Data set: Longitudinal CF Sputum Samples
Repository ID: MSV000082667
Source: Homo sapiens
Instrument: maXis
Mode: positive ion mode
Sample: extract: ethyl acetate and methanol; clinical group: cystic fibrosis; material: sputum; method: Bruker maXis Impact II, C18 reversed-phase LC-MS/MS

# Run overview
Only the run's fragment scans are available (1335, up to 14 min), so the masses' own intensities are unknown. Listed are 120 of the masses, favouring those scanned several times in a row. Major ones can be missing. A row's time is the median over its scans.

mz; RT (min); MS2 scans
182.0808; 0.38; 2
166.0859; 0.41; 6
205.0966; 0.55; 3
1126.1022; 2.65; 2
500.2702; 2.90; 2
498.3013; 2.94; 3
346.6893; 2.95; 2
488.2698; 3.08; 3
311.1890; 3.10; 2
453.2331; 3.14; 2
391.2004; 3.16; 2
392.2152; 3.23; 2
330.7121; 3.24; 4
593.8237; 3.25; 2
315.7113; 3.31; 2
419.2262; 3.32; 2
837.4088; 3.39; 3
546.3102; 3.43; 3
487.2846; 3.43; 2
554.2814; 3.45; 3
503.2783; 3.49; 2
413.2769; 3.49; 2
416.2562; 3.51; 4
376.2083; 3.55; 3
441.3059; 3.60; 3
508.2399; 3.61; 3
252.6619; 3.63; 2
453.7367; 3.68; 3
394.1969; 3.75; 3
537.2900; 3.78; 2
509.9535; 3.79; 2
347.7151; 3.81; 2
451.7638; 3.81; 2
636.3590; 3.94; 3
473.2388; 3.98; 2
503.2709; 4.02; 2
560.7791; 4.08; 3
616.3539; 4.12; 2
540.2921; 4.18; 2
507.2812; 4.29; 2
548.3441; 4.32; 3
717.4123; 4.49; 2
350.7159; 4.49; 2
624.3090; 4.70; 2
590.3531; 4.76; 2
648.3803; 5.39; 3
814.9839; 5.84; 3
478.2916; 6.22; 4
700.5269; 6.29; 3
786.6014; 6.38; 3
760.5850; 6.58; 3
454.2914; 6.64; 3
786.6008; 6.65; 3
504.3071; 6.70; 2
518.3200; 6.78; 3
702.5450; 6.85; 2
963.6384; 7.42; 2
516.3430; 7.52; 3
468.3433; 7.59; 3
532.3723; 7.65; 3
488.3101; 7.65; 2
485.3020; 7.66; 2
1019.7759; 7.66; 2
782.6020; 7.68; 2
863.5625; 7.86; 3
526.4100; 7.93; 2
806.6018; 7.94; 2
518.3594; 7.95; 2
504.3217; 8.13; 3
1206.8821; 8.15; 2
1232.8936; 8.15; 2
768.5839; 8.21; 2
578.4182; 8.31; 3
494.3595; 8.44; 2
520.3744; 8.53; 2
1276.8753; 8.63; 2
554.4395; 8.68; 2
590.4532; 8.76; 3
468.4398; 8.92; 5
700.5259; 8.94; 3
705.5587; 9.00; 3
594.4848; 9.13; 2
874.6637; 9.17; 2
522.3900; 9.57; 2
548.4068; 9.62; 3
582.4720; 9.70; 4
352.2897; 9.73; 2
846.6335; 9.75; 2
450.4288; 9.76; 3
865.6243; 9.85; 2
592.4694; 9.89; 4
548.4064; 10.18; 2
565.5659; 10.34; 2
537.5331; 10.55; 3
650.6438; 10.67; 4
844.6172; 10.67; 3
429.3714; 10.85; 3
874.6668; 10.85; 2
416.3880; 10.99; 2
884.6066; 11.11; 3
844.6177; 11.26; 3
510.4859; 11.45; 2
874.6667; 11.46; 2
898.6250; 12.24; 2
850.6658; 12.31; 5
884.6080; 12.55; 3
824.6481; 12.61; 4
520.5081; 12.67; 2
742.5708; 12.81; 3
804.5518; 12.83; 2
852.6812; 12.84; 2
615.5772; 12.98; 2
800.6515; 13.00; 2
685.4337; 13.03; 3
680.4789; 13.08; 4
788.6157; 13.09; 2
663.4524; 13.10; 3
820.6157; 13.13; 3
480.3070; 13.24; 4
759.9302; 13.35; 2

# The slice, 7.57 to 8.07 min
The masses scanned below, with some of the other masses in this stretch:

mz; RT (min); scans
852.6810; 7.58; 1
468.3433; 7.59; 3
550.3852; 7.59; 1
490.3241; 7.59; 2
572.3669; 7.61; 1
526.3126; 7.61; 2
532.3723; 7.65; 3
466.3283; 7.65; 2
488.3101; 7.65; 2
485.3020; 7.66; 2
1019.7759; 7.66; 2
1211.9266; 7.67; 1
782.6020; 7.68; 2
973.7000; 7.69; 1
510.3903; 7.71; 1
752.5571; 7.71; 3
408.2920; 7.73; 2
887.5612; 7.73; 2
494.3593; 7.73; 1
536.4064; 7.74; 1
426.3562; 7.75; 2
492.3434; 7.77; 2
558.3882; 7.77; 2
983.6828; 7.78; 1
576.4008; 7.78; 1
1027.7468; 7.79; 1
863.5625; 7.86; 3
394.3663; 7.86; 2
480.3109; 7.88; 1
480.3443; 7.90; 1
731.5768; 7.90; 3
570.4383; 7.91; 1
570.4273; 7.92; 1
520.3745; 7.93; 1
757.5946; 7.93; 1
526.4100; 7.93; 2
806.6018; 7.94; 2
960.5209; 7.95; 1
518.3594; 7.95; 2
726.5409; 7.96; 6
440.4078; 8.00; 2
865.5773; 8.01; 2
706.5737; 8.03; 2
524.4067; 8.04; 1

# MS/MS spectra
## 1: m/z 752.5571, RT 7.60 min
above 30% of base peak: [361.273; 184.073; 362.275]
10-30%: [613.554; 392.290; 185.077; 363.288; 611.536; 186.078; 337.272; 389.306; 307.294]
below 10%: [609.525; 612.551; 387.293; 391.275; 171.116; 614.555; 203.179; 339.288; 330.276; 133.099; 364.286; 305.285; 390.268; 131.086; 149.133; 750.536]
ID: The ion is C43H79NO7P+. Likely class: Glycerophospholipids.
Fragment ions: 131.086 = C10H11+; 149.133 = C11H17+; 171.116 = C13H15+; 203.179 = C15H23+; 337.272 = C21H37O3+; 339.288 = C21H39O3+; 361.273 = C23H37O3+; 363.288 = C23H39O3+; 392.290 = C24H40O4+•; 613.554 = C41H73O3+

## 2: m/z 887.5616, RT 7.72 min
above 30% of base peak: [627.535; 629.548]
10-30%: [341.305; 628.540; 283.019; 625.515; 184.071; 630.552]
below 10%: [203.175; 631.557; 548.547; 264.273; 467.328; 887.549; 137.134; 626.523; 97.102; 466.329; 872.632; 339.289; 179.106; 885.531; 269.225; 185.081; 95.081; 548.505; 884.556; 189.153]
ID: A weak lead: PI 38:4, C47H83O13P, [M+H]+.
Fragment ions: 339.289 = C21H39O3+; 341.305 = C21H41O3+; 627.535 = C41H71O4+; 629.548 = C41H73O4+

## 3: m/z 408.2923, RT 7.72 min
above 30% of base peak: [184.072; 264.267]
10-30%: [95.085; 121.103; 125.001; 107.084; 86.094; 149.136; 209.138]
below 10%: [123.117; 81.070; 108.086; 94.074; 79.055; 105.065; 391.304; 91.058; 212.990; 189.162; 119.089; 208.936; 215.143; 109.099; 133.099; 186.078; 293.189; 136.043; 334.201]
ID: Small ions: 123.117 C9H15+, 95.085 C7H11+.

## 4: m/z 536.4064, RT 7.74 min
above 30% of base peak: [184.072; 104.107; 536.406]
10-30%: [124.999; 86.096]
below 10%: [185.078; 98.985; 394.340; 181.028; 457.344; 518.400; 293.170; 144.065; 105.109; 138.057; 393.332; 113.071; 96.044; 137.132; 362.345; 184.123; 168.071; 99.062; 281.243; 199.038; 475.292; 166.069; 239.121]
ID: A weak lead: LPC O-20:1, C28H58NO6P, [M+H]+.
Fragment ions: 86.096 = C5H12N+; 104.107 = C5H14NO+; 124.999 = C2H6O4P+; 536.406 = C28H59NO6P+ (precursor)

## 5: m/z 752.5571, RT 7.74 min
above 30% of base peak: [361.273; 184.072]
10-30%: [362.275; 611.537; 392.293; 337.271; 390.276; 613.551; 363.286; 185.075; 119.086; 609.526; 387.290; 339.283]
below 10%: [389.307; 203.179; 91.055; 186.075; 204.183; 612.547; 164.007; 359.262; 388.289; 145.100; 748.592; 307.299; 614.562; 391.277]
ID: The ion is C43H79NO7P+. Likely class: Glycerophospholipids.
Fragment ions: 91.055 = C7H7+; 119.086 = C9H11+; 145.100 = C11H13+; 203.179 = C15H23+; 307.299 = C21H39O+; 361.273 = C23H37O3+; 387.290 = C25H39O3+; 390.276 = C20H41NO4P+; 392.293 = C27H38NO+; 611.537 = C41H71O3+; 612.547 = C37H75NO3P+

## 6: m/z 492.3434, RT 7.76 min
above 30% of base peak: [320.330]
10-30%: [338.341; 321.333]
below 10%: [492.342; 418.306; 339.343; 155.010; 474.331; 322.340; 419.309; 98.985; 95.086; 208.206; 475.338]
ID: Likely the lipid LPE O-20:2 (C25H50NO6P, [M+H]+).
Fragment ions: 155.010 = C3H8O5P+; 320.330 = C22H42N+; 338.341 = C22H44NO+; 418.306 = C22H45NO4P+; 492.342 = C25H51NO6P+ (precursor)

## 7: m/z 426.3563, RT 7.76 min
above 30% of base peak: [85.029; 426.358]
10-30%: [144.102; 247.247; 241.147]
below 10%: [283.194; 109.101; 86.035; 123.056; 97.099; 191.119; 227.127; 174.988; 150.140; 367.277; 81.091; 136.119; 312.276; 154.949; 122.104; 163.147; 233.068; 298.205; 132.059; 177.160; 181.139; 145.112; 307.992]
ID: The ion is C25H48NO4+. Likely class: Fatty Acyls.
Fragment ions: 85.029 = C4H5O2+; 109.101 = C8H13+; 144.102 = C7H14NO2+; 163.147 = C12H19+; 227.127 = C12H19O4+; 426.358 = C25H48NO4+ (precursor)

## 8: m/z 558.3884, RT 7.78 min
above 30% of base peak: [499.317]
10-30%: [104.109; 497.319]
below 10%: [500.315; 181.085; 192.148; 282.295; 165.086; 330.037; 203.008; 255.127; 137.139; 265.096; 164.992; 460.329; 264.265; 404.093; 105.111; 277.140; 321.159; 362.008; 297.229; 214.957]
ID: Elutes with scan 4, and together they fit one molecule, C28H58NO6P, as [M+H]+ there and [M+Na]+ here. So this ion is probably C28H58NNaO6P+.

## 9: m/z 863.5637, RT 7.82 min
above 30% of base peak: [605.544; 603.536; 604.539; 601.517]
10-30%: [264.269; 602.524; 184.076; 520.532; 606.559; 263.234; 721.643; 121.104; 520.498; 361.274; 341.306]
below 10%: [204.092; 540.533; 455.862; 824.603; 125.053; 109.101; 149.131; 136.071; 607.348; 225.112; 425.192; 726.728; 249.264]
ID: Best ion formula, uncertain: C45H84O13P+.

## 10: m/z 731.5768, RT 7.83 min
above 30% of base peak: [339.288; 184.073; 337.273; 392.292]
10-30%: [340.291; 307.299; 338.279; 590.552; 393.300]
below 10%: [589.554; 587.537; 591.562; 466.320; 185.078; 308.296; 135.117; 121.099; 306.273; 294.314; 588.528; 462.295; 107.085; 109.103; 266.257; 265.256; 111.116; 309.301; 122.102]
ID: The ion is C41H81NO7P+. Likely class: Glycerophospholipids. The selected precursor is its M+1 isotope peak.

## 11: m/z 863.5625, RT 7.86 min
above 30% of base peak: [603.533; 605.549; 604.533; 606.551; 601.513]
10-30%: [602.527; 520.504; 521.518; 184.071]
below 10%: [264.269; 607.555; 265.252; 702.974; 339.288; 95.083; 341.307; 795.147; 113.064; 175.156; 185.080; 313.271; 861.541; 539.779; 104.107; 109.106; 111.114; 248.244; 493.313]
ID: Ion C45H84O13P+, likely [M+H]+ of C45H83O13P; structure open. Likely class: Glycerophospholipids.
Fragment ions: 185.080 = C9H13O4+; 265.252 = C18H33O+; 339.288 = C21H39O3+; 493.313 = C28H45O7+; 602.527 = C39H70O4+•; 603.533 = C39H71O4+; 605.549 = C39H73O4+

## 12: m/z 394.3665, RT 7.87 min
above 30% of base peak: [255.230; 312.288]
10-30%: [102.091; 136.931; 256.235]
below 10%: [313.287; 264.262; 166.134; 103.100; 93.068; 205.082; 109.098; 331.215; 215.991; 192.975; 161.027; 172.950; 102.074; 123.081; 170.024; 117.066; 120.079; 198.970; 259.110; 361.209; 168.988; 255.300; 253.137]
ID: Best ion formula, uncertain: C25H48NO2+. A better scan would help confirm this.

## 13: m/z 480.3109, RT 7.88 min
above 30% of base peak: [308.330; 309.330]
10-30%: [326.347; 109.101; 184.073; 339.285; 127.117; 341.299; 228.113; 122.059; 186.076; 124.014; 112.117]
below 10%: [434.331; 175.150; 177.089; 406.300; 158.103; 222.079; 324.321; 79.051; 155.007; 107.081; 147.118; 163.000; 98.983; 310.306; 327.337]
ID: Small ions: 109.101 C8H13+, 107.081 C3H11N2O2+.

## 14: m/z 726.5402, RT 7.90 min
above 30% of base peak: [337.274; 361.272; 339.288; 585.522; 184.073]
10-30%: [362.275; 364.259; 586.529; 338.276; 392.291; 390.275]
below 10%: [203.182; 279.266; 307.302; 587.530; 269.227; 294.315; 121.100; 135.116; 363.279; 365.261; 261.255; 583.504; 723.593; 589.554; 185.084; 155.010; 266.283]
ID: The ion is C41H77NO7P+. Likely class: Glycerophospholipids.
Fragment ions: 121.100 = C9H13+; 135.116 = C10H15+; 294.315 = C20H40N+; 337.274 = C21H37O3+; 339.288 = C21H39O3+; 361.272 = C23H37O3+; 364.259 = C18H39NO4P+; 390.275 = C20H41NO4P+; 392.291 = C20H43NO4P+; 585.522 = C39H69O3+; 586.529 = C39H70O3+•; 589.554 = C39H73O3+

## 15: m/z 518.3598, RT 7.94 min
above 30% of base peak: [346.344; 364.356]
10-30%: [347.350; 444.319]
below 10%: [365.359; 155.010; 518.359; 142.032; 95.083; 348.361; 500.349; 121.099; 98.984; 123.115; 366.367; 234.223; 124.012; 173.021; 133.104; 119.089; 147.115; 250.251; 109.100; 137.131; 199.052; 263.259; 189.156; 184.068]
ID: Best ion formula, uncertain: C27H53NO6P+. A better scan would help confirm this.

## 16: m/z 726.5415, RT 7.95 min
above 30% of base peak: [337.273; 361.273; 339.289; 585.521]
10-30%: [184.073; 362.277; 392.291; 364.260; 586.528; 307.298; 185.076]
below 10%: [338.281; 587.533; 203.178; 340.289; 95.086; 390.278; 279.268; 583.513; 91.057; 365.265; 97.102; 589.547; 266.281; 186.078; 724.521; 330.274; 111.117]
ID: The ion is C41H77NO7P+. Likely class: Glycerophospholipids.
Fragment ions: 95.086 = C7H11+; 97.102 = C7H13+; 111.117 = C8H15+; 203.178 = C15H23+; 279.268 = C19H35O+; 307.298 = C21H39O+; 337.273 = C21H37O3+; 338.281 = C17H41NO3P+; 339.289 = C21H39O3+; 361.273 = C23H37O3+; 364.260 = C18H39NO4P+; 390.278 = C27H36NO+; 392.291 = C20H43NO4P+; 585.521 = C39H69O3+

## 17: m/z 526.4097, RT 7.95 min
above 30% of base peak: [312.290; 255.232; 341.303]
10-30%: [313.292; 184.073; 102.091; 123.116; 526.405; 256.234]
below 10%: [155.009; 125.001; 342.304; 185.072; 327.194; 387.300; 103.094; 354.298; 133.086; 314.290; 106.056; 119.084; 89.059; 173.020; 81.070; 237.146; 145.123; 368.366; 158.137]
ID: Small ions: 123.116 C9H15+, 102.091 C5H12NO+.

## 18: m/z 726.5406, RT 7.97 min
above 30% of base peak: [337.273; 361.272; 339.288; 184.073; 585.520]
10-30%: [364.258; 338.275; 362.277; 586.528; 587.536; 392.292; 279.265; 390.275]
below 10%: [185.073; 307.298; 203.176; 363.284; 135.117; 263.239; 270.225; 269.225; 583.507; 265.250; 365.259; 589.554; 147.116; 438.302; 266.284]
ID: The ion is C41H77NO7P+. Likely class: Glycerophospholipids.
Fragment ions: 135.117 = C10H15+; 147.116 = C11H15+; 269.225 = C20H29+; 337.273 = C21H37O3+; 339.288 = C21H39O3+; 361.272 = C23H37O3+; 390.275 = C20H41NO4P+; 392.292 = C20H43NO4P+; 583.507 = C39H67O3+; 589.554 = C39H73O3+

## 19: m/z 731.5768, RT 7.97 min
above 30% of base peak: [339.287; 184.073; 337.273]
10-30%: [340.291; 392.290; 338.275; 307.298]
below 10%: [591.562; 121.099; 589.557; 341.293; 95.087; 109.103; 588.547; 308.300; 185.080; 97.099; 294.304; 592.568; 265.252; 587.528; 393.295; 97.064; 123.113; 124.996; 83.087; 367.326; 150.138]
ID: The ion is C41H81NO7P+. Likely class: Glycerophospholipids. The selected precursor is its M+1 isotope peak.

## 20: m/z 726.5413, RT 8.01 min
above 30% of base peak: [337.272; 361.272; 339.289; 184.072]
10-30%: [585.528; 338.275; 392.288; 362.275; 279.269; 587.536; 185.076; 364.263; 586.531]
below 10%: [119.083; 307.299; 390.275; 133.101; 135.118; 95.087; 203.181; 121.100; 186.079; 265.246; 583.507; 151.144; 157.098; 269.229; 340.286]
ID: The ion is C41H77NO7P+. Likely class: Glycerophospholipids.
Fragment ions: 121.100 = C9H13+; 133.101 = C10H13+; 307.299 = C21H39O+; 337.272 = C21H37O3+; 339.289 = C21H39O3+; 361.272 = C23H37O3+; 364.263 = C25H34NO+; 390.275 = C20H41NO4P+; 583.507 = C39H67O3+

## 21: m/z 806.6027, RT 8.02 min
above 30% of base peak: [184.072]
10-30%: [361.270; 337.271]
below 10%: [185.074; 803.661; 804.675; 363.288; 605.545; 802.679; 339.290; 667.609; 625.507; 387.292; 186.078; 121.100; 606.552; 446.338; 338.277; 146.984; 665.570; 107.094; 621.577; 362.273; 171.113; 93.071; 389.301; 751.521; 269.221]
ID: Best ion formula, uncertain: C47H85NO7P+.
Fragment ions: 363.288 = C23H39O3+

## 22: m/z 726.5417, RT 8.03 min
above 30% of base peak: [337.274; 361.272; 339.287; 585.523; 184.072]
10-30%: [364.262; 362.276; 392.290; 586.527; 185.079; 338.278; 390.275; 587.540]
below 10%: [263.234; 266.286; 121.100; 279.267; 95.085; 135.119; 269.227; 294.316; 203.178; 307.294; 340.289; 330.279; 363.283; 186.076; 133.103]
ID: The ion is C41H77NO7P+. Likely class: Glycerophospholipids.
Fragment ions: 95.085 = C7H11+; 121.100 = C9H13+; 203.178 = C15H23+; 279.267 = C19H35O+; 330.279 = C22H36NO+; 337.274 = C21H37O3+; 361.272 = C23H37O3+; 364.262 = C25H34NO+; 390.275 = C20H41NO4P+; 392.290 = C20H43NO4P+; 585.523 = C39H69O3+; 587.540 = C39H71O3+

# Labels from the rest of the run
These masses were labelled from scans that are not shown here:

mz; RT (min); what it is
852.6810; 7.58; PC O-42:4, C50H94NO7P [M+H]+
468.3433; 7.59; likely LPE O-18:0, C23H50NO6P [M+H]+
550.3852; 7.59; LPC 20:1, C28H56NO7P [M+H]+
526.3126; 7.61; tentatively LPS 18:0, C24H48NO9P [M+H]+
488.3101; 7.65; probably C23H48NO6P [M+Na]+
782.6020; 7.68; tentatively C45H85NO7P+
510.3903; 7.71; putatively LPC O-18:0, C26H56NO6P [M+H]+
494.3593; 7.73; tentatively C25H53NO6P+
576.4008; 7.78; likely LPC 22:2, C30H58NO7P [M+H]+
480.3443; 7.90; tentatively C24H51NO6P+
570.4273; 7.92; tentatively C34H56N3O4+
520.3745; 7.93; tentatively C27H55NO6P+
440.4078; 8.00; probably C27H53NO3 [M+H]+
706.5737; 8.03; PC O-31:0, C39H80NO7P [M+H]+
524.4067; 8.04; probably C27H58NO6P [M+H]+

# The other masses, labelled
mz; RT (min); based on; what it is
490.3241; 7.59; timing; probably [M+Na]+ of the molecule that gives 468.3433 (likely LPE O-18:0)
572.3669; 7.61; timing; probably [M+Na]+ of the molecule that gives 550.3852 (LPC 20:1)
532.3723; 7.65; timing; probably [M+Na]+ of the molecule that gives 510.3903 (putatively LPC O-18:0)
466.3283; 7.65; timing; probably [M+H]+ of the molecule that gives 488.3101 (C23H48NO6P)
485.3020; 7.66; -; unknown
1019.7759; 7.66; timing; probably [2M+H]+ of the molecule that gives 510.3903 (putatively LPC O-18:0)
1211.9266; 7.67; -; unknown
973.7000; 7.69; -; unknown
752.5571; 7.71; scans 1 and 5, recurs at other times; C43H79NO7P+ (perhaps background, or a peak's tail)
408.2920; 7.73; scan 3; unknown
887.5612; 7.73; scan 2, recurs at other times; tentatively PI 38:4, C47H83O13P [M+H]+ (perhaps background, or a peak's tail)
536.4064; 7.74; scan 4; tentatively LPC O-20:1, C28H58NO6P [M+H]+
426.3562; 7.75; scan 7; C25H48NO4+
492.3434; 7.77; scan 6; likely LPE O-20:2, C25H50NO6P [M+H]+
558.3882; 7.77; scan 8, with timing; tentatively C28H58NNaO6P+, though it may just be [M+H-H2O]+ of the molecule that gives 576.4008 (likely LPC 22:2)
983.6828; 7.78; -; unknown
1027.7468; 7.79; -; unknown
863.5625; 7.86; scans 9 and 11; probably C45H83O13P [M+H]+
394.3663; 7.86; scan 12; tentatively C25H48NO2+
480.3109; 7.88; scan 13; unknown
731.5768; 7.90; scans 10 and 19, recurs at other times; perhaps an isotope peak of C41H81NO7P+ (perhaps background, or a peak's tail)
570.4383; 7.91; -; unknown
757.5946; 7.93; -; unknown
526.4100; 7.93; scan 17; unknown
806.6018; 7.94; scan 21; tentatively C47H85NO7P+
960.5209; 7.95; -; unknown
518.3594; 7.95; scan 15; tentatively C27H53NO6P+
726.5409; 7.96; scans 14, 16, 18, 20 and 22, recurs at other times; C41H77NO7P+ (perhaps background, or a peak's tail)
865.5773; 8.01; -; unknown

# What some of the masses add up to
- At 7.59 min, 2 masses probably come from one molecule, likely LPE O-18:0 (C23H50NO6P): 468.3433 [M+H]+ and 490.3241 [M+Na]+.
- At 7.59 min, 2 masses probably come from one molecule, LPC 20:1 (C28H56NO7P): 550.3852 [M+H]+ and 572.3669 [M+Na]+.
- At 7.65 min, 2 masses probably come from one molecule, C23H48NO6P: 488.3101 [M+Na]+ and 466.3283 [M+H]+.
- At 7.71 min, 3 masses probably come from one molecule, putatively LPC O-18:0 (C26H56NO6P): 510.3903 [M+H]+, 532.3723 [M+Na]+ and 1019.7759 [2M+H]+.